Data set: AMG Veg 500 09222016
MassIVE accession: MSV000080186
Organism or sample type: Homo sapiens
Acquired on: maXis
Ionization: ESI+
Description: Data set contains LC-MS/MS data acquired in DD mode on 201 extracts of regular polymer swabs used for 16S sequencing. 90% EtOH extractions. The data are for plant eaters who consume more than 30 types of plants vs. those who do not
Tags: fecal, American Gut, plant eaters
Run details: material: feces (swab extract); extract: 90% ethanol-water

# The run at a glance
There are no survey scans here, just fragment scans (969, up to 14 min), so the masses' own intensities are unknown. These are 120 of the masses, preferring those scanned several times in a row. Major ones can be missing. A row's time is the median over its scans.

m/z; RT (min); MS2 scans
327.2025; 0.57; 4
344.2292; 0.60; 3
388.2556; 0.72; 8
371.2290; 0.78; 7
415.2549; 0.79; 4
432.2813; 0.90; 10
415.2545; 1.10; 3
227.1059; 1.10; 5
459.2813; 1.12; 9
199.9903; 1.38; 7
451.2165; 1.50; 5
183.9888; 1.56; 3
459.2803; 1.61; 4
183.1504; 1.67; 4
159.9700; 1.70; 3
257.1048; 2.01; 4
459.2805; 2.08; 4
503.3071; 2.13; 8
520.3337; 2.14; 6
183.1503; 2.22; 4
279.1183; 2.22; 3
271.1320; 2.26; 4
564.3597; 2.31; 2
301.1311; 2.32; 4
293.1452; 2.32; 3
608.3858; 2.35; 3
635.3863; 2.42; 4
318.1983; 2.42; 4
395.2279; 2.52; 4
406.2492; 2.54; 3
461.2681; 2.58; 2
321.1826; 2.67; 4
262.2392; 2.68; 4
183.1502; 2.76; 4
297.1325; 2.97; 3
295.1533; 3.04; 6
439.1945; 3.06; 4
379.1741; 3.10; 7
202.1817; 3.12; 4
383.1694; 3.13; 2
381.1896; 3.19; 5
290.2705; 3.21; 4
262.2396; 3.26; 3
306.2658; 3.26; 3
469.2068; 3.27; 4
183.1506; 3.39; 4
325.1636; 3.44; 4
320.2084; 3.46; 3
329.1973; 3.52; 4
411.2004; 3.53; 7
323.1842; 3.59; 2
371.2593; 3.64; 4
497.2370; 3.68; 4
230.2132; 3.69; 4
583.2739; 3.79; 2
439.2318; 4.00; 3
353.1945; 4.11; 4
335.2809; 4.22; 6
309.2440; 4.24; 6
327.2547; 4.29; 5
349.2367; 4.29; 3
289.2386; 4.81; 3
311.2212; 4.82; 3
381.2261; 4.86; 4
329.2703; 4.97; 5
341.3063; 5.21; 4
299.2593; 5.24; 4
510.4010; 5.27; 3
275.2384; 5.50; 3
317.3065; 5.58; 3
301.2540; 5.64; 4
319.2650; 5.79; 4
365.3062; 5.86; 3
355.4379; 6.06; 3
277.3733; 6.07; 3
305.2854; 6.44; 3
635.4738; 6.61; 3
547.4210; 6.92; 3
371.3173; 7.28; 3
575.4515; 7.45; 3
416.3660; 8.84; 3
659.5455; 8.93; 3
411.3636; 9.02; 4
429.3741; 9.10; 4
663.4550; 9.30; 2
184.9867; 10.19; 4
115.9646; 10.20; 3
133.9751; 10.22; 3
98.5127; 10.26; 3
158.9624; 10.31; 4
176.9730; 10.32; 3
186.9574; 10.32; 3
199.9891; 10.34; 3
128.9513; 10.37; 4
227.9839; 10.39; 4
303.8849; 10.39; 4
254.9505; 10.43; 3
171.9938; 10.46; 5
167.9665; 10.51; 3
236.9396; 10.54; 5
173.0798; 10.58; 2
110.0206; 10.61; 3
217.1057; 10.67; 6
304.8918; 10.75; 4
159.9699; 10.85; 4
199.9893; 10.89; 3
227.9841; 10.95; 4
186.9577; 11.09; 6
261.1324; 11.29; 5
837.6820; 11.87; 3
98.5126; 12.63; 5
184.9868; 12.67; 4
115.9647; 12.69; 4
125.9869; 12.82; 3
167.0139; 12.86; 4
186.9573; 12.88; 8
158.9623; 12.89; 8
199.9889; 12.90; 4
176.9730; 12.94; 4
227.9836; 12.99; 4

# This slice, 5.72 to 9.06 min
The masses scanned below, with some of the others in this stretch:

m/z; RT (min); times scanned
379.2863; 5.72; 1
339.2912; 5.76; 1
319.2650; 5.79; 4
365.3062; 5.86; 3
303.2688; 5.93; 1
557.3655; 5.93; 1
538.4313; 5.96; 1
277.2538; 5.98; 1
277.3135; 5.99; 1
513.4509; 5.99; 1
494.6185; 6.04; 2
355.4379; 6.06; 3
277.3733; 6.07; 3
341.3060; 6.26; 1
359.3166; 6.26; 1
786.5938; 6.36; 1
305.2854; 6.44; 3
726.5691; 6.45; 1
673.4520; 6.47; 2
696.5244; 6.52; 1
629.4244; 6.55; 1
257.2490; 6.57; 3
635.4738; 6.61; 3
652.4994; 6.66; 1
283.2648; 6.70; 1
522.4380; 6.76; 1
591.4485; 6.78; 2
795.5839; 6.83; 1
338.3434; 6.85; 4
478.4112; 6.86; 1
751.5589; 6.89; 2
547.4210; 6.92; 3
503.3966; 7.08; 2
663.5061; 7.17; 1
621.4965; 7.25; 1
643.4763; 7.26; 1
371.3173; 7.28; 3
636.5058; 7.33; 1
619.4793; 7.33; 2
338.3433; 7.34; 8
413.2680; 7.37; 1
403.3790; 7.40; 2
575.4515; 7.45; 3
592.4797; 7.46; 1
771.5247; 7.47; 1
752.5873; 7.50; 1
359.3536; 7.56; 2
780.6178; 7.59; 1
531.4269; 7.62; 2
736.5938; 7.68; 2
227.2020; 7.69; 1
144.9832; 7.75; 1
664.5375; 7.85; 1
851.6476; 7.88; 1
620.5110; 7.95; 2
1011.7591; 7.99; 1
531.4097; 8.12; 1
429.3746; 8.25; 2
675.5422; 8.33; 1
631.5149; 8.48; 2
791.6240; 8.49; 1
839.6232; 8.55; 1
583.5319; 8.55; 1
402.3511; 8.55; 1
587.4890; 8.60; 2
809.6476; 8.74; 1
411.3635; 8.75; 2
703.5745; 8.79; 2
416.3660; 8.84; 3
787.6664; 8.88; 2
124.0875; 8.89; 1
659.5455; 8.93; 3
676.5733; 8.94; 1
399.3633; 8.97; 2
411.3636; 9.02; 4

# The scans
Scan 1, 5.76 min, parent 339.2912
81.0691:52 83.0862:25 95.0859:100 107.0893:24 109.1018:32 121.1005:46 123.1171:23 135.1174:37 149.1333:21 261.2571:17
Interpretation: Composition C21H39O3+; not identified further. Estimated probability 1.00.
Assigned peaks: 261.2571: C19H33+ loss of C2H6O3; 149.1333: C11H17+; 135.1174: C10H15+; 123.1171: C9H15+; 121.1005: C9H13+; 109.1018: C8H13+; 95.0859: C7H11+; 83.0862: C6H11+; 81.0691: C6H9+

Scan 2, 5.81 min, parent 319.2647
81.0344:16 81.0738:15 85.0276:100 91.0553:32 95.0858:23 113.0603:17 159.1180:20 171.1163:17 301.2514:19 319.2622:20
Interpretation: Composition C21H35O2+; not identified further. Estimated probability 0.93.
Assigned peaks: 319.2622: C21H35O2+ (precursor); 171.1163: C13H15+; 159.1180: C12H15+; 113.0603: C6H9O2+; 95.0858: C7H11+; 91.0553: C7H7+; 85.0276: C4H5O2+; 81.0344: C5H5O+

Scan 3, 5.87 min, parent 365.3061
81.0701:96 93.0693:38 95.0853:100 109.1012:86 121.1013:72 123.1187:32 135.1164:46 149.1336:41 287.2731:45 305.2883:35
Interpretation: Level 3: related to the [M+H-H2O]+ ion of Avocadene 1-acetate, C=CCCCCCCCCCCCC(O)CC(O)COC(C)=O, with +C4H6 (+54.0470 Da). (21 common, 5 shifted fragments) Ion formula C23H41O3+. The scaffold is a hypothesis.
Assigned peaks: 287.2731: C21H35+ loss of C2H6O3; 149.1336: C11H17+; 135.1164: C10H15+; 121.1013: C9H13+; 109.1012: C8H13+; 95.0853: C7H11+; 93.0693: C7H9+; 81.0701: C6H9+

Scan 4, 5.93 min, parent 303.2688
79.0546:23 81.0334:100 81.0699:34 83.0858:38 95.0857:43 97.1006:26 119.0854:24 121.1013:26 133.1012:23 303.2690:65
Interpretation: Composition C21H35O+; not identified further. Estimated probability 1.00.
Possible structures for C21H34O [M+H]+ (probability): 2-[(8Z,11Z)-heptadeca-8,11-dienyl]furan, CCCCCC=CCC=CCCCCCCCc1ccco1, p=0.11; other, p=0.89
Assigned peaks: 303.2690: C21H35O+ (precursor); 133.1012: C10H13+; 121.1013: C9H13+; 119.0854: C9H11+; 97.1006: C7H13+; 95.0857: C7H11+; 83.0858: C6H11+; 81.0699: C6H9+; 81.0334: C5H5O+; 79.0546: C6H7+

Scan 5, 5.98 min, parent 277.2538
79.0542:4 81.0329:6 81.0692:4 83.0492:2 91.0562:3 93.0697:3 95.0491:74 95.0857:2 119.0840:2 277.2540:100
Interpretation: Composition C19H33O+; not identified further. Estimated probability 0.99.
Possible structures for C19H32O [M+H]+ (probability): 2-pentadec-14-enylfuran, C=CCCCCCCCCCCCCCc1ccco1, p=0.11; other, p=0.89
Assigned peaks: 277.2540: C19H33O+ (precursor); 95.0491: C6H7O+; 81.0692: C6H9+; 81.0329: C5H5O+; 79.0542: C6H7+

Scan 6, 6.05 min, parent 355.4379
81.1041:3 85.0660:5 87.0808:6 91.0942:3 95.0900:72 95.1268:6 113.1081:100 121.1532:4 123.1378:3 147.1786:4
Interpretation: Fragments with one fitting formula: 113.1081 C6H13N2+, 85.0660 C5H9O+.

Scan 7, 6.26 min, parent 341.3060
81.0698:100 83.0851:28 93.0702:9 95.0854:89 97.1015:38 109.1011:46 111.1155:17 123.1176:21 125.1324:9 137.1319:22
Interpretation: Composition C21H41O3+; not identified further. Estimated probability 0.99.
Assigned peaks: 137.1319: C10H17+; 125.1324: C9H17+; 123.1176: C9H15+; 109.1011: C8H13+; 97.1015: C7H13+; 95.0854: C7H11+; 93.0702: C7H9+; 83.0851: C6H11+; 81.0698: C6H9+

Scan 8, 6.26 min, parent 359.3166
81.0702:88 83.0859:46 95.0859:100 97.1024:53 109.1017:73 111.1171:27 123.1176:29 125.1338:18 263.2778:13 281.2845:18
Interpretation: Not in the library, but it fragments like 2,4-dihydroxyheptadecyl acetate (CCCCCCCCCCCCCC(O)CC(O)COC(C)=O) offset by +28.0313 = +C2H4. (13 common, 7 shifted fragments) Likely C21H42O4, observed as [M+H]+. Most simply C2H4 more (chain two carbons longer, or two methyls), position undetermined. The link is tentative.
Assigned peaks: 281.2845: C19H37O+ loss of C2H6O3; 125.1338: C9H17+; 123.1176: C9H15+; 111.1171: C8H15+; 109.1017: C8H13+; 97.1024: C7H13+; 95.0859: C7H11+; 83.0859: C6H11+; 81.0702: C6H9+

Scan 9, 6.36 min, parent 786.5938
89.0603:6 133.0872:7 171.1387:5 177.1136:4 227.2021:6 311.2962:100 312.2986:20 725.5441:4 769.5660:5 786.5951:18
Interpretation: Tentatively CCCCCCCCCCCCCCCCCC(=O)OCCOCCOCCOCCOCCOCCOCCOCCOCCOCCOCCO or a related isomer (C40H80O13, [M+NH4]+). Estimated probability 0.66. Class: Fatty Acyls.
Assigned peaks: 786.5951: C40H84NO13+ (precursor); 769.5660: C40H81O13+ loss of NH3; 725.5441: C38H77O12+ loss of C2H7NO; 311.2962: C20H39O2+; 227.2021: C14H27O2+; 171.1387: C10H19O2+; 133.0872: C6H13O3+; 89.0603: C4H9O2+

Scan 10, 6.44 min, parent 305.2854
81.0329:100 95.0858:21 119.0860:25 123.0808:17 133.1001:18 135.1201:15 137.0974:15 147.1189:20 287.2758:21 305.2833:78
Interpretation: Composition C21H37O+; not identified further. Estimated probability 1.00.
Assigned peaks: 305.2833: C21H37O+ (precursor); 287.2758: C21H35+ loss of H2O; 137.0974: C9H13O+; 123.0808: C8H11O+; 119.0860: C9H11+; 95.0858: C7H11+; 81.0329: C5H5O+

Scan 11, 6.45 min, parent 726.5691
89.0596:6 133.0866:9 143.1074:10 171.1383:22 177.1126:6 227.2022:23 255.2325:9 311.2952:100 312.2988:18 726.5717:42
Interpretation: Likely formula C38H76O11 ([M+NH4]+, ion C38H80NO11+). Estimated probability 0.96.
Possible structures for C38H76O11 [M+NH4]+ (probability): CCCCCCCCCCCCCCCCCC(=O)OCCOCCOCCOCCOCCOCCOCCOCCOCCOCC, p=0.49; CCCCCCCCCCCCOCCOCCOCCOCCOCCOCCOCCOCCOCCOC(=O)CCCCCCC, p=0.10; CCCCCCCCC=CCCCCCCCCOCCOCCOCCOCCOCCOCCOCCOCCOCCOCCO, p=0.09; CCCCCCCCCCCC(=O)OCCOCCOCCOCCOCCOCCOCCOCCOCCOCCCCCCCC, p=0.03; other, p=0.29
Assigned peaks: 726.5717: C38H80NO11+ (precursor); 311.2952: C20H39O2+; 255.2325: C16H31O2+; 227.2022: C14H27O2+; 171.1383: C10H19O2+; 143.1074: C8H15O2+

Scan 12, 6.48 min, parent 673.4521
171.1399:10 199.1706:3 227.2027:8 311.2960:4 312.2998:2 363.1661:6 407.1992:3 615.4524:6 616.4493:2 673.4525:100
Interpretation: Composition C34H66NaO11+; not identified further. Estimated probability 0.93.
Assigned peaks: 673.4525: C34H66NaO11+ (precursor); 615.4524: C34H63O9+; 311.2960: C20H39O2+; 227.2027: C14H27O2+; 199.1706: C12H23O2+

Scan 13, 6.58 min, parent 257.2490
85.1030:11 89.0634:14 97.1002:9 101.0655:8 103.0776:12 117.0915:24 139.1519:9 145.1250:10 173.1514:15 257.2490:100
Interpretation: Likely formula C16H32O2 ([M+H]+, ion C16H33O2+).

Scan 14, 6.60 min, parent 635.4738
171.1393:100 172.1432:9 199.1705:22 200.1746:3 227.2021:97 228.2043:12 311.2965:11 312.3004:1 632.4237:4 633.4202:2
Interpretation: Tentatively CCCCCCCCCCCC(=O)OCCOCCOCCOCCOCCOCCOCCOC(=O)CCCCCCC or a related isomer (C34H66O10, [M+H]+). Estimated probability 0.69.
Assigned peaks: 311.2965: C20H39O2+; 227.2021: C14H27O2+; 199.1705: C12H23O2+; 171.1393: C10H19O2+

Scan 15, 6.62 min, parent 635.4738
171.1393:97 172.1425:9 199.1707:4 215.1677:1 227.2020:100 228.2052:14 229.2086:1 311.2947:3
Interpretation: Tentatively CCCCCCCCCCCC(=O)OCCOCCOCCOCCOCCOCCOCCOC(=O)CCCCCCC or a related isomer (C34H66O10, [M+H]+). Estimated probability 0.69.
Assigned peaks: 227.2020: C14H27O2+; 199.1707: C12H23O2+; 171.1393: C10H19O2+

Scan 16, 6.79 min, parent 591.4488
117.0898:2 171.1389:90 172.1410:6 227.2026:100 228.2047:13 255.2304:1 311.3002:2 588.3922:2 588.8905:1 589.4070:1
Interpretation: Likely CCCCCCCCCCCC(=O)OCCOCCOCCOCCOCCOCCOC(=O)CCCCCCC or a close isomer (C32H62O9, [M+H]+). Estimated probability 0.73.
Assigned peaks: 227.2026: C14H27O2+; 171.1389: C10H19O2+

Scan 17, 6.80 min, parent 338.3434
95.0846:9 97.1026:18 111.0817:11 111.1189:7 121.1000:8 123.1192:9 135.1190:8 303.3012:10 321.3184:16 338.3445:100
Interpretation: A weak lead: FA 22:1 amide, C22H43NO, [M+H]+.

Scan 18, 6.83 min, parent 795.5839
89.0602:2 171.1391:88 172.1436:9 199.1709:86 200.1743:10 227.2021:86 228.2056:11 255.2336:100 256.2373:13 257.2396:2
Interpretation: Tentatively CCCCCCCCCCCC(=O)OCCOCCOCCOCCOCCOCCOCCOCCOCCOCCOC(=O)CCCCCCCCC or a related isomer (C42H82O13, [M+H]+). Estimated probability 0.66.
Assigned peaks: 255.2336: C16H31O2+; 227.2021: C14H27O2+; 199.1709: C12H23O2+; 171.1391: C10H19O2+

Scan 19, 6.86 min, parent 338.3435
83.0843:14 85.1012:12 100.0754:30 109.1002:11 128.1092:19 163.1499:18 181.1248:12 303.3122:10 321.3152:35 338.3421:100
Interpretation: A weak lead: FA 22:1 amide, C22H43NO, [M+H]+.

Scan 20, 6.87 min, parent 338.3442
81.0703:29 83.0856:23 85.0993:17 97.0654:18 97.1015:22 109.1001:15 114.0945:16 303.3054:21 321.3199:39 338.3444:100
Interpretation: Tentative composition C22H44NO+.

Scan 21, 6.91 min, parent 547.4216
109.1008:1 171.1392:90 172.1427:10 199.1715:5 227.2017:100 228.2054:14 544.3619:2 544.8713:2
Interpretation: Tentatively CCCCCCCCCCCC(=O)OCCOCCOCCOCCOCCOC(=O)CCCCCCC or a related isomer (C30H58O8, [M+H]+). Estimated probability 0.70. Class: Glycerolipids.
Assigned peaks: 227.2017: C14H27O2+; 171.1392: C10H19O2+

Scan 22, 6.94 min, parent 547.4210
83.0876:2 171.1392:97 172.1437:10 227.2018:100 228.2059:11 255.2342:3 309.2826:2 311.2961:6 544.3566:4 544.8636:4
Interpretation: Tentatively CCCCCCCCCCCC(=O)OCCOCCOCCOCCOCCOC(=O)CCCCCCC or a related isomer (C30H58O8, [M+H]+). Estimated probability 0.70.
Assigned peaks: 311.2961: C20H39O2+; 227.2018: C14H27O2+; 171.1392: C10H19O2+

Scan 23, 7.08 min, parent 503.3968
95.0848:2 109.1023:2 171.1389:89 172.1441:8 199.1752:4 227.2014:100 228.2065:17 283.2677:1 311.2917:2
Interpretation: Tentatively CCCCCCCCCCCC(=O)OCCOCCOCCOCCOC(=O)CCCCCCC or a related isomer (C28H54O7, [M+H]+). Estimated probability 0.67.
Assigned peaks: 227.2014: C14H27O2+; 171.1389: C10H19O2+

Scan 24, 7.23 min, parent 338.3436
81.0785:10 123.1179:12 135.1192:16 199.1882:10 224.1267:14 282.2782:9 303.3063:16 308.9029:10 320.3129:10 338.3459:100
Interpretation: Precursor loses H2O + NH3 to 303.3063. Fragments with one fitting formula: 123.1179 C9H15+.

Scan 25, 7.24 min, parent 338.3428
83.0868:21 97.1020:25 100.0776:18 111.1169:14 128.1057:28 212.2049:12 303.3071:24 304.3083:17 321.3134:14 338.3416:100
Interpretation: Tentative composition C22H44NO+.

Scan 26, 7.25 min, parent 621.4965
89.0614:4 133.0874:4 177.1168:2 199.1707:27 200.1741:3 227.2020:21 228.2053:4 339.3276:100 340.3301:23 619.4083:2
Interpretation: Likely formula C34H68O9 ([M+H]+, ion C34H69O9+). Estimated probability 0.97.
Possible structures for C34H68O9 [M+H]+ (probability): CCCCCCCCCCCCCCCCCCCC(=O)OCCOCCOCCOCCOCCOCCOCCO (in silico), p=0.19; other, p=0.81
Assigned peaks: 339.3276: C22H43O2+; 227.2020: C14H27O2+; 199.1707: C12H23O2+

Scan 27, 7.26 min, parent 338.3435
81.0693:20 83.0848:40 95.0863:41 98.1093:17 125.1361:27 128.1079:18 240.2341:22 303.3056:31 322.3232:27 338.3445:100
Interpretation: Tentative composition C22H44NO+. Estimated probability 0.86.
Assigned peaks: 338.3445: C22H44NO+ (precursor); 303.3056: C22H39+ loss of H2O + NH3; 240.2341: C15H30NO+ loss of C7H14; 128.1079: C7H14NO+; 95.0863: C7H11+; 83.0848: C6H11+; 81.0693: C6H9+

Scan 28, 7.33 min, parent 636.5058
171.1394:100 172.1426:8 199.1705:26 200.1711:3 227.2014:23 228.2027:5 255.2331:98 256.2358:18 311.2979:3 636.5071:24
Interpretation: Likely formula C34H66O9 ([M+NH4]+, ion C34H70NO9+). Estimated probability 0.98.
Possible structures for C34H66O9 [M+NH4]+ (probability): CCCCCCCCCCCCCC(=O)OCCOCCOCCOCCOCCOCCOC(=O)CCCCCCC (in silico), p=0.20; CCCCCCCCCCCC(=O)OCCOCCOCCOCCOCCOCCOC(=O)CCCCCCCCC, p=0.03; other, p=0.77
Assigned peaks: 636.5071: C34H70NO9+ (precursor); 255.2331: C16H31O2+; 227.2014: C14H27O2+; 199.1705: C12H23O2+; 171.1394: C10H19O2+

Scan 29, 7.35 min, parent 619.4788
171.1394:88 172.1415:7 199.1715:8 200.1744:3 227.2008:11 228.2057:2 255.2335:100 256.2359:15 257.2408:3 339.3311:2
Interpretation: Elutes with scan 28, and the two masses fit one molecule, C34H66O9, as [M+NH4]+ there and [M+H]+ here. The ion is then C34H67O9+.
Assigned peaks: 255.2335: C16H31O2+; 227.2008: C14H27O2+; 171.1394: C10H19O2+

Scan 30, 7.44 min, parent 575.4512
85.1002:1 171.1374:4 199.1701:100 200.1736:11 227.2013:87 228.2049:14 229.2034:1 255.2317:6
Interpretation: Likely CCCCCCCCCCCC(=O)OCCOCCOCCOCCOCCOC(=O)CCCCCCCCC or a close isomer (C32H62O8, [M+H]+). Estimated probability 0.71.
Assigned peaks: 255.2317: C16H31O2+; 227.2013: C14H27O2+; 199.1701: C12H23O2+; 171.1374: C10H19O2+

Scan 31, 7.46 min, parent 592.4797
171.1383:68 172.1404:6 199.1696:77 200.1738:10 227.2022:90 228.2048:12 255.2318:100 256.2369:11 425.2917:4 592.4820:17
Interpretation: Comes out with scan 30, and together they fit one molecule, C32H62O8, as [M+H]+ there and [M+NH4]+ here. That would make the ion C32H66NO8+.
Possible structures for C32H62O8 [M+NH4]+ (probability): CCCCCCCCCCCCCC(=O)OCCOCCOCCOCCOCCOC(=O)CCCCCCC (in silico), p=0.20; CCCCCCCCCCCC(=O)OCCOCCOCCOCCOCCOC(=O)CCCCCCCCC, p=0.04; other, p=0.76
Assigned peaks: 592.4820: C32H66NO8+ (precursor); 255.2318: C16H31O2+; 227.2022: C14H27O2+; 199.1696: C12H23O2+; 171.1383: C10H19O2+

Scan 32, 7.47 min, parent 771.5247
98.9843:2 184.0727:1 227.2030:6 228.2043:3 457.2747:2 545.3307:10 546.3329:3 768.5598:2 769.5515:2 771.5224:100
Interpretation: Unknown.

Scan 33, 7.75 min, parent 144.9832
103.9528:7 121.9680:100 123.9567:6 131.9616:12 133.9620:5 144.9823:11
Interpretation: Tentative composition C5H2N2NaS+. This spectrum alone may not be enough to confirm it. Some main peaks are unassigned, so the spectrum may be mixed.

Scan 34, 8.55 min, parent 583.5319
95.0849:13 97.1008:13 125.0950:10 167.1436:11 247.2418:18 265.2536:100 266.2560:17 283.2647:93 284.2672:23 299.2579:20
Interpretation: Likely formula C36H70O5 ([M+H]+, ion C36H71O5+). Estimated probability 0.96. Class: Fatty Acyls.
Possible structures for C36H70O5 [M+H]+ (probability): 12-(12-hydroxyoctadecanoyloxy)octadecanoic acid, CCCCCCC(O)CCCCCCCCCCC(=O)OC(CCCCCC)CCCCCCCCCCC(=O)O, p=0.13; 12-(7-hydroxyoctadecanoyloxy)octadecanoic acid, CCCCCCCCCCCC(O)CCCCCC(=O)OC(CCCCCC)CCCCCCCCCCC(=O)O, p=0.06; other, p=0.81
Assigned peaks: 299.2579: C18H35O3+; 283.2647: C18H35O2+; 265.2536: C18H33O+; 247.2418: C18H31+; 167.1436: C11H19O+; 97.1008: C7H13+; 95.0849: C7H11+

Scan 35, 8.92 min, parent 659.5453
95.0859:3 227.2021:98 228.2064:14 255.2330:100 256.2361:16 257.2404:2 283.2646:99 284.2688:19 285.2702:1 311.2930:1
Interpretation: Composition C38H75O8+; not identified further. This ion alone may not settle the call. Estimated probability 0.90.
Assigned peaks: 283.2646: C18H35O2+; 255.2330: C16H31O2+; 227.2021: C14H27O2+

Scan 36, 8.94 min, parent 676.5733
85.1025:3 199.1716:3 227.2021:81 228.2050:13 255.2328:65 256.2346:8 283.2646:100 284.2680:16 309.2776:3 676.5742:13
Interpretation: Likely formula C38H74O8 ([M+NH4]+, ion C38H78NO8+). Estimated probability 0.95.
Possible structures for C38H74O8 [M+NH4]+ (probability): CCCCCCCCCCCCCCCC(=O)OCCOCCOCCOCCOCCOC(=O)CCCCCCCCCCC, p=0.59; other, p=0.41
Assigned peaks: 676.5742: C38H78NO8+ (precursor); 283.2646: C18H35O2+; 255.2328: C16H31O2+; 227.2021: C14H27O2+

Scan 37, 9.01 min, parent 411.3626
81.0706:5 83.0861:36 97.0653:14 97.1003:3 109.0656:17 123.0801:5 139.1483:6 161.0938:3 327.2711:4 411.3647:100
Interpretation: Composition C29H47O+; not identified further. Estimated probability 1.00.
Assigned peaks: 411.3647: C29H47O+ (precursor); 327.2711: C23H35O+ loss of C6H12; 139.1483: C10H19+; 123.0801: C8H11O+; 109.0656: C7H9O+; 97.0653: C6H9O+; 83.0861: C6H11+; 81.0706: C6H9+

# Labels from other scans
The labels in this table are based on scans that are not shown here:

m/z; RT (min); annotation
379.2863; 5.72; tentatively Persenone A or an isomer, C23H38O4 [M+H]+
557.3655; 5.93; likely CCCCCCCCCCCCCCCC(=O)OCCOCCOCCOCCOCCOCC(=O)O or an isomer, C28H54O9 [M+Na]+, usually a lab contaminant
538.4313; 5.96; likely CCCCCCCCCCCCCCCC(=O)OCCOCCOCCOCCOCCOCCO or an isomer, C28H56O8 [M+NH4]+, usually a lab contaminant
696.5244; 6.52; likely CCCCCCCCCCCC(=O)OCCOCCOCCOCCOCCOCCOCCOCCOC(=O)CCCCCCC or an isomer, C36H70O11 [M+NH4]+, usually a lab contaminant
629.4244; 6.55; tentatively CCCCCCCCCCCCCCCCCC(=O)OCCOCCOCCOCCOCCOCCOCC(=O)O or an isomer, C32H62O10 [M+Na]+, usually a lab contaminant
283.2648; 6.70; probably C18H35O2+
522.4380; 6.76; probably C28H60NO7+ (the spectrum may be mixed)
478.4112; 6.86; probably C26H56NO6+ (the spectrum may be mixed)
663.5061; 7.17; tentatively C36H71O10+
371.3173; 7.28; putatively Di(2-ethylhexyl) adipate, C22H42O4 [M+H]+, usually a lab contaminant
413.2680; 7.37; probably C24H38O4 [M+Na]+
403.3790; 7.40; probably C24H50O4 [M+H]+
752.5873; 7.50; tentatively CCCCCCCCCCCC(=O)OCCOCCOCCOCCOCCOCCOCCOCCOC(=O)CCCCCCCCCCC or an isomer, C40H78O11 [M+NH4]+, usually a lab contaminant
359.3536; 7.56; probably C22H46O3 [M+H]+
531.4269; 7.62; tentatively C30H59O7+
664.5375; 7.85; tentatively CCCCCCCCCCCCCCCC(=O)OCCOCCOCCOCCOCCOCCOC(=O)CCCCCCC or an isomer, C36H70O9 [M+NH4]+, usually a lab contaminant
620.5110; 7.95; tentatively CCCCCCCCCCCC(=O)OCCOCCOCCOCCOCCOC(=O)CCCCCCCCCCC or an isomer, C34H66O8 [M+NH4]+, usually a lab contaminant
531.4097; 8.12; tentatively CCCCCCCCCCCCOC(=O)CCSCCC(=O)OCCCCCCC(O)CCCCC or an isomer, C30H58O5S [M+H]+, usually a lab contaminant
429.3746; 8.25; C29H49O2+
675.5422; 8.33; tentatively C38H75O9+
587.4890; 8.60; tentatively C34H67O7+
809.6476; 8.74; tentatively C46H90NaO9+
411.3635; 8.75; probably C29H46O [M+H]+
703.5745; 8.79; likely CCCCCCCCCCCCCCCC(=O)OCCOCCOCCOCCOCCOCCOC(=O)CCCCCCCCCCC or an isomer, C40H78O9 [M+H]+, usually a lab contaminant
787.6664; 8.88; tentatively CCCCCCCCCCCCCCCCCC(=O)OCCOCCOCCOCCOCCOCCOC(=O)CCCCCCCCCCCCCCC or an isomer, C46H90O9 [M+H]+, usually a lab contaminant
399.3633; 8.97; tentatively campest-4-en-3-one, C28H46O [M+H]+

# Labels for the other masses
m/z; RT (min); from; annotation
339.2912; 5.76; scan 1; C21H39O3+
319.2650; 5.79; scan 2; C21H35O2+
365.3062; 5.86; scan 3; C23H41O3+
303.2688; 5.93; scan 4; C21H35O+
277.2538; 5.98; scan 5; C19H33O+
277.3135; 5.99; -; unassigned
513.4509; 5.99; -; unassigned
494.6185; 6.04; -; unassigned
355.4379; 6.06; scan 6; unassigned
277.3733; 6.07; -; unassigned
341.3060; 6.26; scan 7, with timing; probably [M+H-H2O]+ of the molecule that gives 359.3166 (C21H42O4)
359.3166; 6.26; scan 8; probably C21H42O4 [M+H]+
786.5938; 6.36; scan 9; tentatively CCCCCCCCCCCCCCCCCC(=O)OCCOCCOCCOCCOCCOCCOCCOCCOCCOCCOCCO or an isomer, C40H80O13 [M+NH4]+, usually a lab contaminant
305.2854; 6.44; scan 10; C21H37O+
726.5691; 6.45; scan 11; probably C38H76O11 [M+NH4]+
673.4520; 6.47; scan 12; C34H66NaO11+
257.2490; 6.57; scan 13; probably C16H32O2 [M+H]+
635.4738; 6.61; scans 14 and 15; tentatively CCCCCCCCCCCC(=O)OCCOCCOCCOCCOCCOCCOCCOC(=O)CCCCCCC or an isomer, C34H66O10 [M+H]+, usually a lab contaminant
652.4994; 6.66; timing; probably [M+NH4]+ of the molecule that gives 635.4738 (C34H66O10), usually a lab contaminant
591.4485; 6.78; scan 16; likely CCCCCCCCCCCC(=O)OCCOCCOCCOCCOCCOCCOC(=O)CCCCCCC or an isomer, C32H62O9 [M+H]+, usually a lab contaminant
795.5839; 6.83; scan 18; tentatively CCCCCCCCCCCC(=O)OCCOCCOCCOCCOCCOCCOCCOCCOCCOCCOC(=O)CCCCCCCCC or an isomer, C42H82O13 [M+H]+, usually a lab contaminant
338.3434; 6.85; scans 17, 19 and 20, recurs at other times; tentatively FA 22:1 amide, C22H43NO [M+H]+, usually a lab contaminant (perhaps background, or a peak's tail)
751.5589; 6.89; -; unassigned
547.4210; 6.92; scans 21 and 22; tentatively CCCCCCCCCCCC(=O)OCCOCCOCCOCCOCCOC(=O)CCCCCCC or an isomer, C30H58O8 [M+H]+, usually a lab contaminant
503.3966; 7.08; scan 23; tentatively CCCCCCCCCCCC(=O)OCCOCCOCCOCCOC(=O)CCCCCCC or an isomer, C28H54O7 [M+H]+, usually a lab contaminant
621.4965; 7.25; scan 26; probably C34H68O9 [M+H]+
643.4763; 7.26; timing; probably [M+Na]+ of the molecule that gives 621.4965 (C34H68O9)
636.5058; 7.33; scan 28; probably C34H66O9 [M+NH4]+
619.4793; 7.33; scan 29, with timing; probably [M+H]+ of the molecule that gives 636.5058 (C34H66O9)
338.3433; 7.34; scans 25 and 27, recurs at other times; tentatively C22H44NO+ (perhaps background, or a peak's tail)
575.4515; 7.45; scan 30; likely CCCCCCCCCCCC(=O)OCCOCCOCCOCCOCCOC(=O)CCCCCCCCC or an isomer, C32H62O8 [M+H]+, usually a lab contaminant
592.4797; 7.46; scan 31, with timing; probably [M+NH4]+ of the molecule that gives 575.4515 (C32H62O8), usually a lab contaminant
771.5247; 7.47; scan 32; unassigned
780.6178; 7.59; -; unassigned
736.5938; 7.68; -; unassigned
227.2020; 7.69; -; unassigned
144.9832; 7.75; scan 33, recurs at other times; tentatively C5H2N2NaS+ (the spectrum may be mixed) (perhaps background, or a peak's tail)
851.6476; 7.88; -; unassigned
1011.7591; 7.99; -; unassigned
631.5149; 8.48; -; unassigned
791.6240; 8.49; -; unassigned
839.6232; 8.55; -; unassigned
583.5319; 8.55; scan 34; probably C36H70O5 [M+H]+
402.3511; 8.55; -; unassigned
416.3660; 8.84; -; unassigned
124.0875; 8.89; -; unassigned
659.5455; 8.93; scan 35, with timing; probably [M+H]+ of the molecule that gives 676.5733 (C38H74O8)
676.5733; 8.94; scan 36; probably C38H74O8 [M+NH4]+
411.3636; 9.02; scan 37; C29H47O+

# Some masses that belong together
- At 6.26 min, 2 masses probably come from one molecule, C21H42O4: 359.3166 [M+H]+ and 341.3060 [M+H-H2O]+.
- At 6.61 min, 2 masses probably come from one molecule, tentatively CCCCCCCCCCCC(=O)OCCOCCOCCOCCOCCOCCOCCOC(=O)CCCCCCC or an isomer (C34H66O10), usually a lab contaminant: 635.4738 [M+H]+ and 652.4994 [M+NH4]+.
- At 7.25 min, 2 masses probably come from one molecule, C34H68O9: 621.4965 [M+H]+ and 643.4763 [M+Na]+.
- At 7.33 min, 2 masses probably come from one molecule, C34H66O9: 636.5058 [M+NH4]+ and 619.4793 [M+H]+.
- At 7.45 min, 2 masses probably come from one molecule, likely CCCCCCCCCCCC(=O)OCCOCCOCCOCCOCCOC(=O)CCCCCCCCC or an isomer (C32H62O8), usually a lab contaminant: 575.4515 [M+H]+ and 592.4797 [M+NH4]+.
- At 8.94 min, 2 masses probably come from one molecule, C38H74O8: 676.5733 [M+NH4]+ and 659.5455 [M+H]+.